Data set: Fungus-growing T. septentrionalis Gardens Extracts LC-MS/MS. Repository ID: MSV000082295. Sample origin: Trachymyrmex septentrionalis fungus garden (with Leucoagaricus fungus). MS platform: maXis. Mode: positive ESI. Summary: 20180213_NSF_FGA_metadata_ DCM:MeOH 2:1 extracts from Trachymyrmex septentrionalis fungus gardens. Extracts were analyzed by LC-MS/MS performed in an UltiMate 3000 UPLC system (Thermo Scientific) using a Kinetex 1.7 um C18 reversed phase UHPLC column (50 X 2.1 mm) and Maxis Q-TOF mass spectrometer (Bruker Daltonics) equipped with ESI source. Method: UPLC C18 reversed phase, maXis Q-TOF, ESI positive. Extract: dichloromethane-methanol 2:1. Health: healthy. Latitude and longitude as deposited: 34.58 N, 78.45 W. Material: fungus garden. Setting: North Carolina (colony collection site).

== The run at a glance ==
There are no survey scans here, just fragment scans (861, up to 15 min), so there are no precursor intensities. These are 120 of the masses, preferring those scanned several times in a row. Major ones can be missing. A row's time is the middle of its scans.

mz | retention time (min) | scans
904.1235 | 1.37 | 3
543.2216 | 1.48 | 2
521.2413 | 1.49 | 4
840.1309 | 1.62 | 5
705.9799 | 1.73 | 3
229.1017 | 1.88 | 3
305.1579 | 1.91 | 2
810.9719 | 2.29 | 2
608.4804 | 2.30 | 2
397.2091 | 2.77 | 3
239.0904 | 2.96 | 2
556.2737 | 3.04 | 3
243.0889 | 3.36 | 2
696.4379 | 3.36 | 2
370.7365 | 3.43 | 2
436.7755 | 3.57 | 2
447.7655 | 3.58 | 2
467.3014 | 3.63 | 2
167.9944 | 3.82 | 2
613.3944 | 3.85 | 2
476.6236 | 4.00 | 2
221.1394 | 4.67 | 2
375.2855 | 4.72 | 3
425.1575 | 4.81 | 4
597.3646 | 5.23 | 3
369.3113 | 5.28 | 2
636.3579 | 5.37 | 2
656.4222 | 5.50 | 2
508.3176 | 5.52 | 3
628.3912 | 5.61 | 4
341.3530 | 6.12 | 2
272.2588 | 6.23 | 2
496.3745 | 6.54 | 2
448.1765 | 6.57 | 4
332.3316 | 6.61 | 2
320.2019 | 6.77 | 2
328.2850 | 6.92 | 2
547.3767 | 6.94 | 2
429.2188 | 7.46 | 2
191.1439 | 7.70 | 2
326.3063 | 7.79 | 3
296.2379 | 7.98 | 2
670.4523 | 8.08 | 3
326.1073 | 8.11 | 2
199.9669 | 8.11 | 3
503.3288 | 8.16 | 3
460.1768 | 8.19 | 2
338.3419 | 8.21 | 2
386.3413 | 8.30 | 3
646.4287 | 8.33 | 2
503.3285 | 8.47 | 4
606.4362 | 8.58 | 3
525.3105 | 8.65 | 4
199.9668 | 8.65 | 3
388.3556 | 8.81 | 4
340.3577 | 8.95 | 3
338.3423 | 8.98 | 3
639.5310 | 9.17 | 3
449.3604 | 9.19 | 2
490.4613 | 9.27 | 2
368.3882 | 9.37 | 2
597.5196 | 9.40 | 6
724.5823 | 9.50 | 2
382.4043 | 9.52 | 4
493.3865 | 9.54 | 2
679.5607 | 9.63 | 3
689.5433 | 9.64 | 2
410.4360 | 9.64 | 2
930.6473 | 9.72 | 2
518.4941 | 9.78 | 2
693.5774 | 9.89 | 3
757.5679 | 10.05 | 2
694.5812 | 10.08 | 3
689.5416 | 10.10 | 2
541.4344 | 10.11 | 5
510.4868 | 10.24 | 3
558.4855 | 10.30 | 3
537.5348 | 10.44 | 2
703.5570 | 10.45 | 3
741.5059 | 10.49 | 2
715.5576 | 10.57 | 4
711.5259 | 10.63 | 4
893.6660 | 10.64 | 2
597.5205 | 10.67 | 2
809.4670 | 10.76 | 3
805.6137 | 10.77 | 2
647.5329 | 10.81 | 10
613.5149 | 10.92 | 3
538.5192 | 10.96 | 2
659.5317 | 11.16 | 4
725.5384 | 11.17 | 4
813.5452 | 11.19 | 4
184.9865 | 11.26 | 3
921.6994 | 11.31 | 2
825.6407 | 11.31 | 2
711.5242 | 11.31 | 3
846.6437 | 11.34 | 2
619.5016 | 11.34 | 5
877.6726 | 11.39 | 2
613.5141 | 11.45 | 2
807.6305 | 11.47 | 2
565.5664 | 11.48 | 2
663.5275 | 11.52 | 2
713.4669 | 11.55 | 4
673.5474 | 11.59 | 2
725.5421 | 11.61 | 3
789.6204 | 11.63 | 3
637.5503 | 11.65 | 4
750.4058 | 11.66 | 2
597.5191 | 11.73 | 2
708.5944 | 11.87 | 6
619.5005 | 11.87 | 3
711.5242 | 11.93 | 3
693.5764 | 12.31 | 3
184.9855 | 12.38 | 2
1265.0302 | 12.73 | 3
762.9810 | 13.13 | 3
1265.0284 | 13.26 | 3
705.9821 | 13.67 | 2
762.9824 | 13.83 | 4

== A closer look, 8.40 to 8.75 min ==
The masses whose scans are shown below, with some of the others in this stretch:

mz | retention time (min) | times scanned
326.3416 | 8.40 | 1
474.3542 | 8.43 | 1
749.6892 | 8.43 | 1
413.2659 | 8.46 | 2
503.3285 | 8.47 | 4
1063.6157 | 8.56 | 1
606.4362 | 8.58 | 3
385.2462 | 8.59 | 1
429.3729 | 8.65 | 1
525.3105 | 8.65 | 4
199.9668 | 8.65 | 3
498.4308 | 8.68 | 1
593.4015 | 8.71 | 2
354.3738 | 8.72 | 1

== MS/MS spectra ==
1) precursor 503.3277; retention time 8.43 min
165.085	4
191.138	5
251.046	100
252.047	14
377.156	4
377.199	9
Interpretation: Tentative composition C30H48O4P+. Confidence 0.58.
Chance of each structure for C30H47O4P [M+H]+: 2-heptylundecyl diphenyl phosphate, CCCCCCCCCC(CCCCCCC)COP(=O)(Oc1ccccc1)Oc1ccccc1, p=38% | something else, p=62%
Peak formulas, by exact mass: 251.046 = C12H12O4P+

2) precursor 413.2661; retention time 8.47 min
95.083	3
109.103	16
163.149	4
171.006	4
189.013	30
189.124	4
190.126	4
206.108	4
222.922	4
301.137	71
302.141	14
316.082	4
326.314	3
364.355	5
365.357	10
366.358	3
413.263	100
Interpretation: Composition C24H38NaO4+; not identified further. Some main peaks are unassigned, so the spectrum may be mixed.

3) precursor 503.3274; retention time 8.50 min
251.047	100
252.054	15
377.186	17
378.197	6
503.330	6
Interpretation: C30H48O4P+; most likely C30H47O4P as [M+H]+. No structure assigned. Confidence 0.72. Class: Organic phosphoric acids and derivatives.
Chance of each structure for C30H47O4P [M+H]+: bis(4-nonylphenyl) hydrogen phosphate, CCCCCCCCCc1ccc(OP(=O)(O)Oc2ccc(CCCCCCCCC)cc2)cc1, p=11% | something else, p=89%
Peak formulas, by exact mass: 252.054 = C12H13O4P+• | 377.186 = C21H30O4P+ loss of C9H18 | 503.330 = C30H48O4P+ precursor

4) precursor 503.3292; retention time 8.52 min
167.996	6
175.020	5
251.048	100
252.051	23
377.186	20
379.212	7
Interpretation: Tentative composition C30H48O4P+.

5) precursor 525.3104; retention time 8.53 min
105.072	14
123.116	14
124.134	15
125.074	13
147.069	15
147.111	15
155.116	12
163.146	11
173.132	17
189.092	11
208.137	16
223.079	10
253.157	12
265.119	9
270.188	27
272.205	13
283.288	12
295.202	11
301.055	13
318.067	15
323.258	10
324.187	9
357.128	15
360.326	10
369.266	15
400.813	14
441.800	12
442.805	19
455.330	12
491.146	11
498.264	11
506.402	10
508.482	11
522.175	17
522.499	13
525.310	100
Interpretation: Tentative composition C30H47NaO4P+. This ion alone may not settle the call. Some main peaks are unassigned, so the spectrum may be mixed.

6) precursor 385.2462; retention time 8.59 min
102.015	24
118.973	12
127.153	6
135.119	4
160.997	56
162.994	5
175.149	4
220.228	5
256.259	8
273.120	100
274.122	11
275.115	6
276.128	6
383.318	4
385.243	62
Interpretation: C19H37N4S2+; most likely C19H36N4S2 as [M+H]+. No structure assigned. A better scan would help confirm this. Confidence 0.90.
Chance of each structure for C19H36N4S2 [M+H]+: 4,6-bis(octylsulfanyl)-1,3,5-triazin-2-amine, CCCCCCCCSc1nc(N)nc(SCCCCCCCC)n1, p=30% | 6-(dioctylamino)-1H-1,3,5-triazine-2,4-dithione, CCCCCCCCN(CCCCCCCC)c1nc(=S)[nH]c(=S)[nH]1, p=9% | 6-[bis(2-ethylhexyl)amino]-1H-1,3,5-triazine-2,4-dithione, CCCCC(CC)CN(CC(CC)CCCC)c1nc(=S)[nH]c(=S)[nH]1, p=6% | CCCCC(CC)CSc1nc(N)nc(SCC(CC)CCCC)n1 (in silico), p=4% | something else, p=51%
Peak formulas, by exact mass: 118.973 = C2H3N2S2+ | 175.149 = C13H19+ | 273.120 = C11H21N4S2+ loss of C8H16 | 385.243 = C19H37N4S2+ precursor

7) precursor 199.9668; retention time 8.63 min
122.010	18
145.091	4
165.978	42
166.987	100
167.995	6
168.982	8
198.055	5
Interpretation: Tentative composition C7H6NS3+. A better scan would help confirm this. Some main peaks are unassigned, so the spectrum may be mixed.

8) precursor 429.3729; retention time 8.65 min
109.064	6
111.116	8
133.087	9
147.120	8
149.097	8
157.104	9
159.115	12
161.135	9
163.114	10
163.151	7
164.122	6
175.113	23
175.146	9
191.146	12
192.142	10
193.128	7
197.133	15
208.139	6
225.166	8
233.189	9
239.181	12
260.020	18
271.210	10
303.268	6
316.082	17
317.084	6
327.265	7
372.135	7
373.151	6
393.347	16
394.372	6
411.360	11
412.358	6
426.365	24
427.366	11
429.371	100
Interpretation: Tentative composition C29H49O2+.

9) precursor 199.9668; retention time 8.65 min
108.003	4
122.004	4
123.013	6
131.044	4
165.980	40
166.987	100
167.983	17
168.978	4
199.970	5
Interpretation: Tentative composition C7H6NS3+. A better scan would help confirm this.

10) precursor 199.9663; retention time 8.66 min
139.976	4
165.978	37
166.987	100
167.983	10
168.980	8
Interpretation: Tentative composition C7H6NS3+. A better scan would help confirm this. Confidence 0.72.
Peak formulas, by exact mass: 165.978 = C7H4NS2+ loss of H2S | 166.987 = C7H5NS2+•

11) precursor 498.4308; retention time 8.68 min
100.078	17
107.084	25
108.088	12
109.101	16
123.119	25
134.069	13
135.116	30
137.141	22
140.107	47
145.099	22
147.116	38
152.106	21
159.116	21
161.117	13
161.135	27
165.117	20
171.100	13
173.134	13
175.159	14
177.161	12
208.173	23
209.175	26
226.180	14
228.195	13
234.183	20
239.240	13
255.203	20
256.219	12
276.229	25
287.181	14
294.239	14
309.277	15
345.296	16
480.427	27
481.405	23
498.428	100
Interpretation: Tentative composition C33H56NO2+. Some main peaks are unassigned, so the spectrum may be mixed.

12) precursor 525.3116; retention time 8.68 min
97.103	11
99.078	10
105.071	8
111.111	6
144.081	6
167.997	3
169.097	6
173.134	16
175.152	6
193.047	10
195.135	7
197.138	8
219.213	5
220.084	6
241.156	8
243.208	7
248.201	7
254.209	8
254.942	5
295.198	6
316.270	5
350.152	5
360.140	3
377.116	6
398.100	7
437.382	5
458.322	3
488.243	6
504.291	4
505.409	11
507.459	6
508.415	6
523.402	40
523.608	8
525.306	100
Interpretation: Small ions: 173.134 C13H17+, 144.081 C10H10N+, 105.071 C8H9+.

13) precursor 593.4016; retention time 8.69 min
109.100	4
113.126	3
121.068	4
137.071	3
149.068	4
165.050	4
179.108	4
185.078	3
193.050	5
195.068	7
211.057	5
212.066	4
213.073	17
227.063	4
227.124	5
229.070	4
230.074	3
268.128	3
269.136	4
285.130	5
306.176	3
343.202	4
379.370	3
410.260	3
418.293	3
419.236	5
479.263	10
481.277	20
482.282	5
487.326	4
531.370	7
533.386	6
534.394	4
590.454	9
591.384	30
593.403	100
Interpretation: Tentative composition C32H58NaO8+. Confidence 0.65.
Chance of each structure for C32H58O8 [M+Na]+: tris(2-ethylhexyl) 2-acetyloxypropane-1,2,3-tricarboxylate, CCCCC(CC)COC(=O)CC(CC(=O)OCC(CC)CCCC)(OC(C)=O)C(=O)OCC(CC)CCCC, p=38% | something else, p=62%
Peak formulas, by exact mass: 109.100 = C8H13+ | 179.108 = C11H15O2+ | 185.078 = C7H14NaO4+ | 193.050 = C10H9O4+ | 211.057 = C8H12NaO5+ | 213.073 = C8H14NaO5+ | 227.124 = C10H20NaO4+ | 269.136 = C12H22NaO5+ | 479.263 = C24H40NaO8+ loss of C8H18 | 481.277 = C24H42NaO8+ loss of C8H16 | 534.394 = C32H54O6+• | 593.403 = C32H58NaO8+ precursor

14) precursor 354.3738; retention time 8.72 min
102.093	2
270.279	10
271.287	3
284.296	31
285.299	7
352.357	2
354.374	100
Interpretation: C23H48NO+; most likely C23H47NO as [M+H]+. No structure assigned. Confidence 0.95.
Peak formulas, by exact mass: 270.279 = C17H36NO+ loss of C6H12 | 284.296 = C18H38NO+ loss of C5H10 | 354.374 = C23H48NO+ precursor

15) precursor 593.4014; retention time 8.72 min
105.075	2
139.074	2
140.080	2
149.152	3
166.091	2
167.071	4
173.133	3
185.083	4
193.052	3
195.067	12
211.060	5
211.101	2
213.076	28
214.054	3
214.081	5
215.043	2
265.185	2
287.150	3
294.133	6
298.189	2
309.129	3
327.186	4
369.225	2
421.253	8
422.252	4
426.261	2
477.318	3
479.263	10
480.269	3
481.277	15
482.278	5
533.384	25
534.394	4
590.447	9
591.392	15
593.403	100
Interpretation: Tentatively tris(2-ethylhexyl) 2-acetyloxypropane-1,2,3-tricarboxylate, CCCCC(CC)COC(=O)CC(CC(=O)OCC(CC)CCCC)(OC(C)=O)C(=O)OCC(CC)CCCC (C32H58O8, [M+Na]+). Confidence 0.54. Class: Carboxylic acids and derivatives.
Chance of each structure for C32H58O8 [M+Na]+: tris(2-ethylhexyl) 2-acetyloxypropane-1,2,3-tricarboxylate, CCCCC(CC)COC(=O)CC(CC(=O)OCC(CC)CCCC)(OC(C)=O)C(=O)OCC(CC)CCCC, p=54% | CC(=O)OC(CC(=O)OCCCCCC(C)C)(CC(=O)OCCCCCC(C)C)C(=O)OCCCCCC(C)C, p=6% | something else, p=40%
Peak formulas, by exact mass: 139.074 = C6H12NaO2+ | 167.071 = C9H11O3+ | 173.133 = C13H17+ | 195.067 = C10H11O4+ | 213.076 = C10H13O5+ | 287.150 = C14H23O6+ | 477.318 = C26H46NaO6+ loss of C6H12O2 | 479.263 = C24H40NaO8+ loss of C8H18 | 480.269 = C24H41NaO8+• | 481.277 = C24H42NaO8+ loss of C8H16 | 534.394 = C32H54O6+• | 593.403 = C32H58NaO8+ precursor

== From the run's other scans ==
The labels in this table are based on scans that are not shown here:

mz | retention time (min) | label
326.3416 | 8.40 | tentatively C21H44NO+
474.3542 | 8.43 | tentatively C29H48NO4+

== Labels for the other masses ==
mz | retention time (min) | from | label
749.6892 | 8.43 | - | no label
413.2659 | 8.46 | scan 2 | probably C24H38NaO4+ (the spectrum may be mixed)
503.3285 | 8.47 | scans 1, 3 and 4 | probably C30H47O4P [M+H]+
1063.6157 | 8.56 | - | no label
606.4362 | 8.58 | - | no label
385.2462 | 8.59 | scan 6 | probably C19H36N4S2 [M+H]+
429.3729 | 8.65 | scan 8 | tentatively C29H49O2+
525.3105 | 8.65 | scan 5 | tentatively C30H47NaO4P+ (the spectrum may be mixed)
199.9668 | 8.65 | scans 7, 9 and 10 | tentatively C7H6NS3+ (the spectrum may be mixed)
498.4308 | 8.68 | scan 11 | tentatively C33H56NO2+ (the spectrum may be mixed)
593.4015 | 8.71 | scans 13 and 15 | tentatively tris(2-ethylhexyl) 2-acetyloxypropane-1,2,3-tricarboxylate, C32H58O8 [M+Na]+, usually a lab contaminant
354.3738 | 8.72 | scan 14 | probably C23H47NO [M+H]+